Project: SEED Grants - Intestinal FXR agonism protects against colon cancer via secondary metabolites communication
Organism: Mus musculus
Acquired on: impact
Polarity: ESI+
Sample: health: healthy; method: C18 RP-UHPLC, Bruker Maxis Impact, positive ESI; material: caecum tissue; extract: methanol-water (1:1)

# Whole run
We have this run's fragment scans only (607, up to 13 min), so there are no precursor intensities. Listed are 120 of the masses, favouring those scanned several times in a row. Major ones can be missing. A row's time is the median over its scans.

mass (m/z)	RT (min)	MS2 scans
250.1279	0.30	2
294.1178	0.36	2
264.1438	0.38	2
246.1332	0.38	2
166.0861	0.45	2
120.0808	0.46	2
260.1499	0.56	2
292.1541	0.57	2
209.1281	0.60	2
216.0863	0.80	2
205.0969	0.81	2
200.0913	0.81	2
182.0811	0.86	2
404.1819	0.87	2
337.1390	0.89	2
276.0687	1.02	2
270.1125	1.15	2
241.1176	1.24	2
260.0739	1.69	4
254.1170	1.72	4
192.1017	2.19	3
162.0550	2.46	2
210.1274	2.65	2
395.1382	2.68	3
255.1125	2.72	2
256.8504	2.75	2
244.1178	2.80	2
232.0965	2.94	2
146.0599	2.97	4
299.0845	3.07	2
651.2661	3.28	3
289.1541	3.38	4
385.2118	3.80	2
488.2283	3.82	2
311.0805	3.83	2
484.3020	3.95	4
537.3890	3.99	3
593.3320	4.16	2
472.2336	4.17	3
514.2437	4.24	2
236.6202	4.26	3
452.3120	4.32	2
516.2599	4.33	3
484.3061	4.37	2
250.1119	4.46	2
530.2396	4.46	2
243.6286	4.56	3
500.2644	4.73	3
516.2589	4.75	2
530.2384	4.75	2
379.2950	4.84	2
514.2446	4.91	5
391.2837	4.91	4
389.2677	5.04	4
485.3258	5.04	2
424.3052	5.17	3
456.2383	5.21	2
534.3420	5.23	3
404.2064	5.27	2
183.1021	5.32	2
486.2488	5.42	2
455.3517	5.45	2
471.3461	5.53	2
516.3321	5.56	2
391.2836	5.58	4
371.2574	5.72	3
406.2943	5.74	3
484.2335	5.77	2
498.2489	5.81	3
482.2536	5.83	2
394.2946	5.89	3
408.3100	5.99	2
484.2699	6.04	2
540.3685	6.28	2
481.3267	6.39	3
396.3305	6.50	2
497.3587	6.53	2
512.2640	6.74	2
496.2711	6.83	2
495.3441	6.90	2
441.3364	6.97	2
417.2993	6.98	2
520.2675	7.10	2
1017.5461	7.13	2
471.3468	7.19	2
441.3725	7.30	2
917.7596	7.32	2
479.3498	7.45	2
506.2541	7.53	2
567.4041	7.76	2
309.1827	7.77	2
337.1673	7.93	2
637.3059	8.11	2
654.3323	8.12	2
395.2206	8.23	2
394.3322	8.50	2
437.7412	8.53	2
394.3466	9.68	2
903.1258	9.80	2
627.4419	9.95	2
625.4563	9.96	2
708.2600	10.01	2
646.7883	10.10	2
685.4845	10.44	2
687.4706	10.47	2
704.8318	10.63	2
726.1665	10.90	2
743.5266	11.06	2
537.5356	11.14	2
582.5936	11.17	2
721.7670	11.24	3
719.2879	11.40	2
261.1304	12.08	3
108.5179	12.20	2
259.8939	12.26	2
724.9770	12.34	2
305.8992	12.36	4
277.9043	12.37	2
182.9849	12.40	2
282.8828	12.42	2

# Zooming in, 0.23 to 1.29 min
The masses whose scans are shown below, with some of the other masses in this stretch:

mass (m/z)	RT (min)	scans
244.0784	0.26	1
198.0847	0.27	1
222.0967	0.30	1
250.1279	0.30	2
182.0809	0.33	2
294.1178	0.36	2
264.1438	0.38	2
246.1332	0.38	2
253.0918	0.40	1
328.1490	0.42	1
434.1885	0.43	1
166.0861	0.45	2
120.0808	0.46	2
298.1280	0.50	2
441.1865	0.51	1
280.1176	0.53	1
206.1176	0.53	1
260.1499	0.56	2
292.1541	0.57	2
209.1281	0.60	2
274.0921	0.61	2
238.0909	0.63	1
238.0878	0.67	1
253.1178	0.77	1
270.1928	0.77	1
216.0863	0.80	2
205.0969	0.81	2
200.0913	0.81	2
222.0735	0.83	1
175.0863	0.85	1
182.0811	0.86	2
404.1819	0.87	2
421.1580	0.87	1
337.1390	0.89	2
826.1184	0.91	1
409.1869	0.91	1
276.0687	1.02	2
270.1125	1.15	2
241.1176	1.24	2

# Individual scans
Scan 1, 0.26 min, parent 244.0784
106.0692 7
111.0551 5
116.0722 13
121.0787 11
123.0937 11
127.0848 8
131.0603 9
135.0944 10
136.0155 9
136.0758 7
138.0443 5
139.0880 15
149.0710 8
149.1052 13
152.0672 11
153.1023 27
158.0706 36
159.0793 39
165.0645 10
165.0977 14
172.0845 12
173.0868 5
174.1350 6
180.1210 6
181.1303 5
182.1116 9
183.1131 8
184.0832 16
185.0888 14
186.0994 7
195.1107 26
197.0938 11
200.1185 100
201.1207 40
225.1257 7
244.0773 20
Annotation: The ion is C8H15NNaO6+. Another ion of the same compound would help confirm this. Some main peaks are unassigned, so the spectrum may be mixed.

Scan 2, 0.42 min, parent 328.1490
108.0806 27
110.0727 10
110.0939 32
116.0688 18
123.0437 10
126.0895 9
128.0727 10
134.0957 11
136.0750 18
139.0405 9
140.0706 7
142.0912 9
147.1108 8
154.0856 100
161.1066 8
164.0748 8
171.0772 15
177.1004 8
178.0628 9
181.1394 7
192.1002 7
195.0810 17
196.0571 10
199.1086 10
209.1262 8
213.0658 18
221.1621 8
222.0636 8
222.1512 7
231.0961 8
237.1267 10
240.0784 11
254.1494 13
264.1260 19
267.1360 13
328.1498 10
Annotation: Precursor loses C2H2O3 to 254.1494. Fragments with one fitting formula: 161.1066 C10H13N2+, 140.0706 C7H10NO2+, 134.0957 C9H12N+, 108.0806 C7H10N+.

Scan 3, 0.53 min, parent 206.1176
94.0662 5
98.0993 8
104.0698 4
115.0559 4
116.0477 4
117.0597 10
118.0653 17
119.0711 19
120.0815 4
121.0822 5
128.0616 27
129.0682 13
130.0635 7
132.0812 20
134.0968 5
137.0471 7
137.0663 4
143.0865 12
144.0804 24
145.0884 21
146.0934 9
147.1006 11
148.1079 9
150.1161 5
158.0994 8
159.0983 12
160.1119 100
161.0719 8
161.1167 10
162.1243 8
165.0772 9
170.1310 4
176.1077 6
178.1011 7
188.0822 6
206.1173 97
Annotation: The ion is C12H16NO2+. (p = 1.00).
Peak assignments: 206.1173: C12H16NO2+ (precursor) | 176.1077: C11H14NO+ loss of CH2O | 160.1119: C11H14N+ loss of CH2O2 | 145.0884: C10H11N+• | 144.0804: C10H10N+ loss of C2H6O2 | 134.0968: C9H12N+ loss of C3H4O2 | 132.0812: C9H10N+ loss of C3H6O2 | 128.0616: C10H8+• | 120.0815: C8H10N+ loss of C4H6O2 | 118.0653: C8H8N+ loss of C4H8O2

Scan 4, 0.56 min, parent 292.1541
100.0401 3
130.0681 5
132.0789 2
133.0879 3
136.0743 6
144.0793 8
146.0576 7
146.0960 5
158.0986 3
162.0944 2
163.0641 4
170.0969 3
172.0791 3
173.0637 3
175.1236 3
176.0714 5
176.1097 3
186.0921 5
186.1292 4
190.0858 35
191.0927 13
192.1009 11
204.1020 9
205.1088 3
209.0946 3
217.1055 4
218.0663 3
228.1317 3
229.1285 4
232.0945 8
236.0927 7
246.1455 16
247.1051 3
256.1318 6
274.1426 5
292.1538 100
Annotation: Likely formula C16H21NO4 ([M+H]+, ion C16H22NO4+). A better scan would help confirm this. (p = 0.72).
Peak assignments: 292.1538: C16H22NO4+ (precursor) | 274.1426: C16H20NO3+ loss of H2O | 256.1318: C16H18NO2+ loss of 2 H2O | 204.1020: C12H14NO2+ loss of C4H8O2 | 192.1009: C11H14NO2+ | 190.0858: C11H12NO2+ | 186.0921: C12H12NO+ | 170.0969: C12H12N+ | 146.0960: C10H12N+ | 100.0401: C4H6NO2+

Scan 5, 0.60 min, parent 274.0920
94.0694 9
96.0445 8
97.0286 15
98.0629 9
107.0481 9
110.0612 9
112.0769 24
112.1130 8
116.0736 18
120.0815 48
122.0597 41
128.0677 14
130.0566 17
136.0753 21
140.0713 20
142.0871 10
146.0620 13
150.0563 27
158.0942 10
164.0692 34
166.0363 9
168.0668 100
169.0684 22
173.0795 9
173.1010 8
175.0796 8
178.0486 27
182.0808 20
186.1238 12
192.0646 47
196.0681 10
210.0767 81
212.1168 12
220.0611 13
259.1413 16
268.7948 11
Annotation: Tentative composition C11H16NO7+. (p = 0.56). Class: Carboxylic acids and derivatives.
Peak assignments: 220.0611: C11H10NO4+ loss of 3 H2O | 210.0767: C10H12NO4+ loss of CH2O2 + H2O | 192.0646: C10H10NO3+ | 182.0808: C9H12NO3+ loss of C2H4O4 | 178.0486: C9H8NO3+ | 140.0713: C7H10NO2+ | 136.0753: C8H10NO+ | 122.0597: C7H8NO+ | 120.0815: C8H10N+ | 107.0481: C7H7O+ | 97.0286: C5H5O2+ | 96.0445: C5H6NO+

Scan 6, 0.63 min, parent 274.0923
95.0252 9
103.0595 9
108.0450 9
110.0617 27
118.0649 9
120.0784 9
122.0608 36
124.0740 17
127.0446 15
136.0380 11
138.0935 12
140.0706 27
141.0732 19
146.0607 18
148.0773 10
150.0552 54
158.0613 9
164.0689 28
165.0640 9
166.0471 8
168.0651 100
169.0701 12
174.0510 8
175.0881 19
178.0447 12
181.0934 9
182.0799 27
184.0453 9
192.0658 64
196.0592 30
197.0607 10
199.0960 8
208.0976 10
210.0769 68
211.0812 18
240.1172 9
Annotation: Tentative composition C11H16NO7+. (p = 0.54).
Peak assignments: 199.0960: C10H15O4+ loss of CHNO3 | 196.0592: C9H10NO4+ loss of C2H6O3 | 192.0658: C10H10NO3+ | 184.0453: C4H10NO7+ loss of C7H6 | 182.0799: C9H12NO3+ loss of C2H4O4 | 168.0651: C8H10NO3+ | 150.0552: C8H8NO2+ | 146.0607: C9H8NO+ | 140.0706: C7H10NO2+ | 122.0608: C7H8NO+ | 118.0649: C8H8N+ | 108.0450: C6H6NO+

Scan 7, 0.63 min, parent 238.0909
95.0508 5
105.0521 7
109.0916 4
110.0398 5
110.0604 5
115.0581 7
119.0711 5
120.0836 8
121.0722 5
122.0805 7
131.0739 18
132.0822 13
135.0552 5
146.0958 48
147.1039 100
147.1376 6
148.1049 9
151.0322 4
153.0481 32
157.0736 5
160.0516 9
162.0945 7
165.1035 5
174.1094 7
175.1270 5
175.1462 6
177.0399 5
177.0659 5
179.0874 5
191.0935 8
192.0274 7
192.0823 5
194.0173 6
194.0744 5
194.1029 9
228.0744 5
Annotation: Fragments with one fitting formula: 146.0958 C10H12N+, 122.0805 C4H12NO3+.

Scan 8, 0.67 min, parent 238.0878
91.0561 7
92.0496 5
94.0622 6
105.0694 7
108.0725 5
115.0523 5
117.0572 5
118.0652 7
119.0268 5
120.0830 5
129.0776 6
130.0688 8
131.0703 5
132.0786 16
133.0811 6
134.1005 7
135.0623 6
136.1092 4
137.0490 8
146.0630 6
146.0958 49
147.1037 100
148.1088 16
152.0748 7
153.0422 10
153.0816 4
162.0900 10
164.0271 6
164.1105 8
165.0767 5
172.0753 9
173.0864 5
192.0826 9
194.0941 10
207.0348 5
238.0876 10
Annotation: Fragments with one fitting formula: 146.0958 C10H12N+, 118.0652 C8H8N+, 105.0694 C8H9+. Formula candidates: C12H13FNO3+, score 0.24.

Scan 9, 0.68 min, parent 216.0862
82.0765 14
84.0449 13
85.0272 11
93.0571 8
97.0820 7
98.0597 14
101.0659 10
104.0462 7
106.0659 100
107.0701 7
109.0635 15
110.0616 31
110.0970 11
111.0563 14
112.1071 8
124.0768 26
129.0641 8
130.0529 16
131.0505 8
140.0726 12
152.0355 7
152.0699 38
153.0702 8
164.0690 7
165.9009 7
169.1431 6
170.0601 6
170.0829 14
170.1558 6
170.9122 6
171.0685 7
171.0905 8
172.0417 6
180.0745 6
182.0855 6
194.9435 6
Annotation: Tentative composition C9H14NO5+. (p = 0.83).
Peak assignments: 152.0699: C8H10NO2+ loss of CH2O2 + H2O | 110.0970: C7H12N+ | 106.0659: C7H8N+ | 98.0597: C5H8NO+ | 84.0449: C4H6NO+
Candidates for C9H13NO5 [M+H]+, with the chance of each: 4-acetyl-3-(carboxymethyl)pyrrolidine-2-carboxylic acid, CC(=O)C1CNC(C(=O)O)C1CC(=O)O, p=15% | NC(CC1CC(O)C(=O)C2OC12)C(=O)O (in silico), p=3% | something else, p=82%

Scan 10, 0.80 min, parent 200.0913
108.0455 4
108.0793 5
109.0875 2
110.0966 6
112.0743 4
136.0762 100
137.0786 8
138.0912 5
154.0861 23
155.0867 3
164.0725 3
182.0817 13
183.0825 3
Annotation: Likely formula C9H13NO4 ([M+H]+, ion C9H14NO4+). (p = 0.89).
Peak assignments: 182.0817: C9H12NO3+ loss of H2O | 154.0861: C8H12NO2+ loss of CH2O2 | 138.0912: C8H12NO+ loss of CH2O3 | 136.0762: C8H10NO+ loss of CH2O2 + H2O | 110.0966: C7H12N+ loss of C2H2O4

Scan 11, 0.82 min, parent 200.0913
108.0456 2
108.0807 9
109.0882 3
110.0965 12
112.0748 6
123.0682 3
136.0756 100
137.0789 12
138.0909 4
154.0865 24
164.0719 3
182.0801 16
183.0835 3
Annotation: Likely formula C9H13NO4 ([M+H]+, ion C9H14NO4+). (p = 0.89).
Peak assignments: 182.0801: C9H12NO3+ loss of H2O | 154.0865: C8H12NO2+ loss of CH2O2 | 138.0909: C8H12NO+ loss of CH2O3 | 136.0756: C8H10NO+ loss of CH2O2 + H2O | 112.0748: C6H10NO+ loss of C3H4O3 | 110.0965: C7H12N+ loss of C2H2O4 | 108.0807: C7H10N+ loss of C2H4O4

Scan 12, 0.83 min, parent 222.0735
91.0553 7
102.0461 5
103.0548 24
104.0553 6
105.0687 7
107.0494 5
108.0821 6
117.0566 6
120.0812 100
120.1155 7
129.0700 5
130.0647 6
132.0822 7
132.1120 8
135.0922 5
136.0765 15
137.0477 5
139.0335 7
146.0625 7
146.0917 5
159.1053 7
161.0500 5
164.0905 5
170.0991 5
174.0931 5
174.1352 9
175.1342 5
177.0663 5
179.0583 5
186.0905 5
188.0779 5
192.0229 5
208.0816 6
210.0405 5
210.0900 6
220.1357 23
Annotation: Appears at about the same time as scan 10, and the two masses fit one molecule, C9H13NO4, as [M+H]+ there and [M+Na]+ here. That would make the ion C9H13NNaO4+.
Peak assignments: 136.0765: C8H10NO+ loss of CH3NaO3 | 130.0647: C9H8N+ | 120.0812: C8H10N+ | 107.0494: C7H7O+ | 103.0548: C8H7+

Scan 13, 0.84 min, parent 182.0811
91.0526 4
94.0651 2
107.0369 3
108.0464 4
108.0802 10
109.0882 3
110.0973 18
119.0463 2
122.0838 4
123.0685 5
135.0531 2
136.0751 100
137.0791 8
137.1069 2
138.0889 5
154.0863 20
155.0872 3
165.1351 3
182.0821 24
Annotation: Elutes with scan 10, and together they fit one molecule, C9H13NO4, as [M+H]+ there and [M+H-H2O]+ here. So this ion is probably C9H12NO3+.
Peak assignments: 182.0821: C9H12NO3+ (precursor) | 154.0863: C8H12NO2+ loss of CO | 136.0751: C8H10NO+ loss of CH2O2 | 108.0802: C7H10N+ loss of C2H2O3

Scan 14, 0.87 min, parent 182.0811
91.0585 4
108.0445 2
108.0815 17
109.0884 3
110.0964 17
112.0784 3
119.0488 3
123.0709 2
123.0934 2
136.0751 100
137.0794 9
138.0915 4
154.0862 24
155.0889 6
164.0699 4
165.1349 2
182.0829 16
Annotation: Appears at about the same time as scan 10, and together they fit one molecule, C9H13NO4, as [M+H]+ there and [M+H-H2O]+ here. So this ion is probably C9H12NO3+.
Peak assignments: 182.0829: C9H12NO3+ (precursor) | 154.0862: C8H12NO2+ loss of CO | 136.0751: C8H10NO+ loss of CH2O2 | 110.0964: C7H12N+ loss of C2O3 | 108.0815: C7H10N+ loss of C2H2O3

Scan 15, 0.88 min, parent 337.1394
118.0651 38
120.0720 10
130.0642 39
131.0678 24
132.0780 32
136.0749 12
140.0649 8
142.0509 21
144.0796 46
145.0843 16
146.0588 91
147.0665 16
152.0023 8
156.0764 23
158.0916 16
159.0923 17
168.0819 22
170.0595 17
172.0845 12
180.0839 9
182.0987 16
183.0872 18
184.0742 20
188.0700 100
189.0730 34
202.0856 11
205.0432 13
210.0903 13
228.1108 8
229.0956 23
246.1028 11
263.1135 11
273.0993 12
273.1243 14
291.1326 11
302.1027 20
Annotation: Likely formula C16H20N2O6 ([M+H]+, ion C16H21N2O6+). A better scan would help confirm this. (p = 0.72).
Peak assignments: 302.1027: C16H16NO5+ loss of H2O + NH3 | 291.1326: C15H19N2O4+ loss of CH2O2 | 273.1243: C15H17N2O3+ loss of CH2O2 + H2O | 273.0993: C15H15NO4+• | 263.1135: C14H17NO4+• | 210.0903: C14H12NO+ | 202.0856: C12H12NO2+ | 188.0700: C11H10NO2+ | 170.0595: C11H8NO+ | 159.0923: C10H11N2+ | 144.0796: C10H10N+ | 136.0749: C8H10NO+ | 130.0642: C9H8N+ | 118.0651: C8H8N+

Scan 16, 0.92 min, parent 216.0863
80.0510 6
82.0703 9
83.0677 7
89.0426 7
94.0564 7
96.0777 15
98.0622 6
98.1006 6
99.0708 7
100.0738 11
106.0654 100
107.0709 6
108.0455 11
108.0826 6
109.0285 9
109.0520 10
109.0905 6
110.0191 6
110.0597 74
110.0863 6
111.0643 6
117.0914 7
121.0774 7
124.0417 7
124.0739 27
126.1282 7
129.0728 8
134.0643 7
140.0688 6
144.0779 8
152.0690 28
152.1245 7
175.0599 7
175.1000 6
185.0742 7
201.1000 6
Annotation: Tentative composition C9H14NO5+. (p = 0.85).
Peak assignments: 175.0599: C7H11O5+ loss of C2H3N | 117.0914: C6H13O2+ loss of C3HNO3 | 110.0597: C6H8NO+ | 109.0285: C6H5O2+ | 106.0654: C7H8N+

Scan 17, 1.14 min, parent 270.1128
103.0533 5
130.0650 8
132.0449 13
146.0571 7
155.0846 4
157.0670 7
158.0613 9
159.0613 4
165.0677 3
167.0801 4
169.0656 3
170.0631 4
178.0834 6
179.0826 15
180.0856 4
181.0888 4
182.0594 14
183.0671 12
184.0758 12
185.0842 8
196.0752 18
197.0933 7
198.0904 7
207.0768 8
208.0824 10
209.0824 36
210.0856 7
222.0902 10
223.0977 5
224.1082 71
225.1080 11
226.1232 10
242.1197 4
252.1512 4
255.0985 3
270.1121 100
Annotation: Likely formula C16H15NO3 ([M+H]+, ion C16H16NO3+). (p = 0.91).
Peak assignments: 270.1121: C16H16NO3+ (precursor) | 226.1232: C15H16NO+ loss of CO2 | 222.0902: C15H12NO+ loss of CH4O2 | 209.0824: C14H11NO+• | 198.0904: C13H12NO+ loss of C3H4O2 | 196.0752: C13H10NO+ loss of C3H6O2 | 185.0842: C12H11NO+• | 184.0758: C12H10NO+ loss of C4H6O2 | 183.0671: C12H9NO+• | 182.0594: C12H8NO+ loss of C4H8O2 | 155.0846: C12H11+ | 132.0449: C8H6NO+ | 130.0650: C9H8N+ | 103.0533: C8H7+

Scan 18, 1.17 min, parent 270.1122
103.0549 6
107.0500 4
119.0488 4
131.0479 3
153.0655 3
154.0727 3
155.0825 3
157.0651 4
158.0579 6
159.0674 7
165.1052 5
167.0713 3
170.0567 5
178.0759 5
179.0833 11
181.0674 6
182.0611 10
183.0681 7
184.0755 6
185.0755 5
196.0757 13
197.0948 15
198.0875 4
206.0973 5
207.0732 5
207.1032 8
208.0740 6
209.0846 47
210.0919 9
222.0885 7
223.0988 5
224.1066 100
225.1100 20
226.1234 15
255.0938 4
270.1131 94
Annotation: Likely formula C16H15NO3 ([M+H]+, ion C16H16NO3+). (p = 0.92).
Peak assignments: 270.1131: C16H16NO3+ (precursor) | 226.1234: C15H16NO+ loss of CO2 | 224.1066: C15H14NO+ loss of CH2O2 | 210.0919: C14H12NO+ loss of C2H4O2 | 197.0948: C14H13O+ loss of C2H3NO2 | 196.0757: C13H10NO+ loss of C3H6O2 | 184.0755: C12H10NO+ loss of C4H6O2 | 119.0488: C8H7O+ | 107.0500: C7H7O+ | 103.0549: C8H7+

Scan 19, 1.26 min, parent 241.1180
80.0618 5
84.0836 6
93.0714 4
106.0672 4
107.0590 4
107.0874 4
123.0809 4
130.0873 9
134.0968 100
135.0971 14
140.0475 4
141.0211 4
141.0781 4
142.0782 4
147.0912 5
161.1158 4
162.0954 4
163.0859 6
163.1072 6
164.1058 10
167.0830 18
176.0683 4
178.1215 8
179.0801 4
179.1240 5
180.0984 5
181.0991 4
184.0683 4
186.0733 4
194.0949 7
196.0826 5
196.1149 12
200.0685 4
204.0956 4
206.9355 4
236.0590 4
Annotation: Tentative composition C11H17N2O4+. (p = 0.76).
Peak assignments: 164.1058: C10H14NO+ loss of CH3NO3 | 163.0859: C9H11N2O+ loss of C2H6O3 | 147.0912: C9H11N2+ loss of C2H6O4 | 134.0968: C9H12N+

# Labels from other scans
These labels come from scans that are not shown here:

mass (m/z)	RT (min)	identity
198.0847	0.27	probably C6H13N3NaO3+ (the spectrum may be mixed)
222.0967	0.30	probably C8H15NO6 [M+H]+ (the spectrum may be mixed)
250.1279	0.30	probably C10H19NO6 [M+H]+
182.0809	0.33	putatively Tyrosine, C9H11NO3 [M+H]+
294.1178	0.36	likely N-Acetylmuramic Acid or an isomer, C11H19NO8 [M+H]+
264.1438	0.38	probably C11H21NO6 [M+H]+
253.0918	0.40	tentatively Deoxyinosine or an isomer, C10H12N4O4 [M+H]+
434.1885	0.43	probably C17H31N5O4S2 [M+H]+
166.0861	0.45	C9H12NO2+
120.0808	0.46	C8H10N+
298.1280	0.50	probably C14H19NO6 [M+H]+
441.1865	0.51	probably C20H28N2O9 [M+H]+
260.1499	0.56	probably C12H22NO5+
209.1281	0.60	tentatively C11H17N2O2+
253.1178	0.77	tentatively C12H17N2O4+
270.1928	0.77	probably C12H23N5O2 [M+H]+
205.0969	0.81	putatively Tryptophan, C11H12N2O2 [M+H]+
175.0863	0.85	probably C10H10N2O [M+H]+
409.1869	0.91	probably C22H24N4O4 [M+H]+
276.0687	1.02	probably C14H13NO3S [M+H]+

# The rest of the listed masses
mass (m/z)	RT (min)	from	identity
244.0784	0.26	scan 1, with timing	probably [M+Na]+ of the molecule that gives 222.0967 (C8H15NO6)
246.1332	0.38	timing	probably [M+H-H2O]+ of the molecule that gives 264.1438 (C11H21NO6)
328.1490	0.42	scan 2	unknown
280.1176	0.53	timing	probably [M+H-H2O]+ of the molecule that gives 298.1280 (C14H19NO6)
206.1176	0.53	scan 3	C12H16NO2+
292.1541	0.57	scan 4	probably C16H21NO4 [M+H]+
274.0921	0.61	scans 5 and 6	tentatively C11H16NO7+
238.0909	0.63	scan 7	unknown
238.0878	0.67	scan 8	unknown
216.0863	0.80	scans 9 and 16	tentatively C9H14NO5+
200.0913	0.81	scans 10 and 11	probably C9H13NO4 [M+H]+
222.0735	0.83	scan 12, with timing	probably [M+Na]+ of the molecule that gives 200.0913 (C9H13NO4)
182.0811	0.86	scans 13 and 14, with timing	probably [M+H-H2O]+ of the molecule that gives 200.0913 (C9H13NO4)
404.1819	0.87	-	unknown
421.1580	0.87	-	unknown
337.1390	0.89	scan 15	probably C16H20N2O6 [M+H]+
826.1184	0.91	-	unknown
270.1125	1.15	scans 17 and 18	probably C16H15NO3 [M+H]+
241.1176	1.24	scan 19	tentatively C11H17N2O4+

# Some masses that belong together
- At 0.30 min, 2 masses probably come from one molecule, C8H15NO6: 222.0967 [M+H]+ and 244.0784 [M+Na]+.
- At 0.38 min, 2 masses probably come from one molecule, C11H21NO6: 264.1438 [M+H]+ and 246.1332 [M+H-H2O]+.
- At 0.50 min, 2 masses probably come from one molecule, C14H19NO6: 298.1280 [M+H]+ and 280.1176 [M+H-H2O]+.
- At 0.81 min, 3 masses probably come from one molecule, C9H13NO4: 200.0913 [M+H]+, 222.0735 [M+Na]+ and 182.0811 [M+H-H2O]+.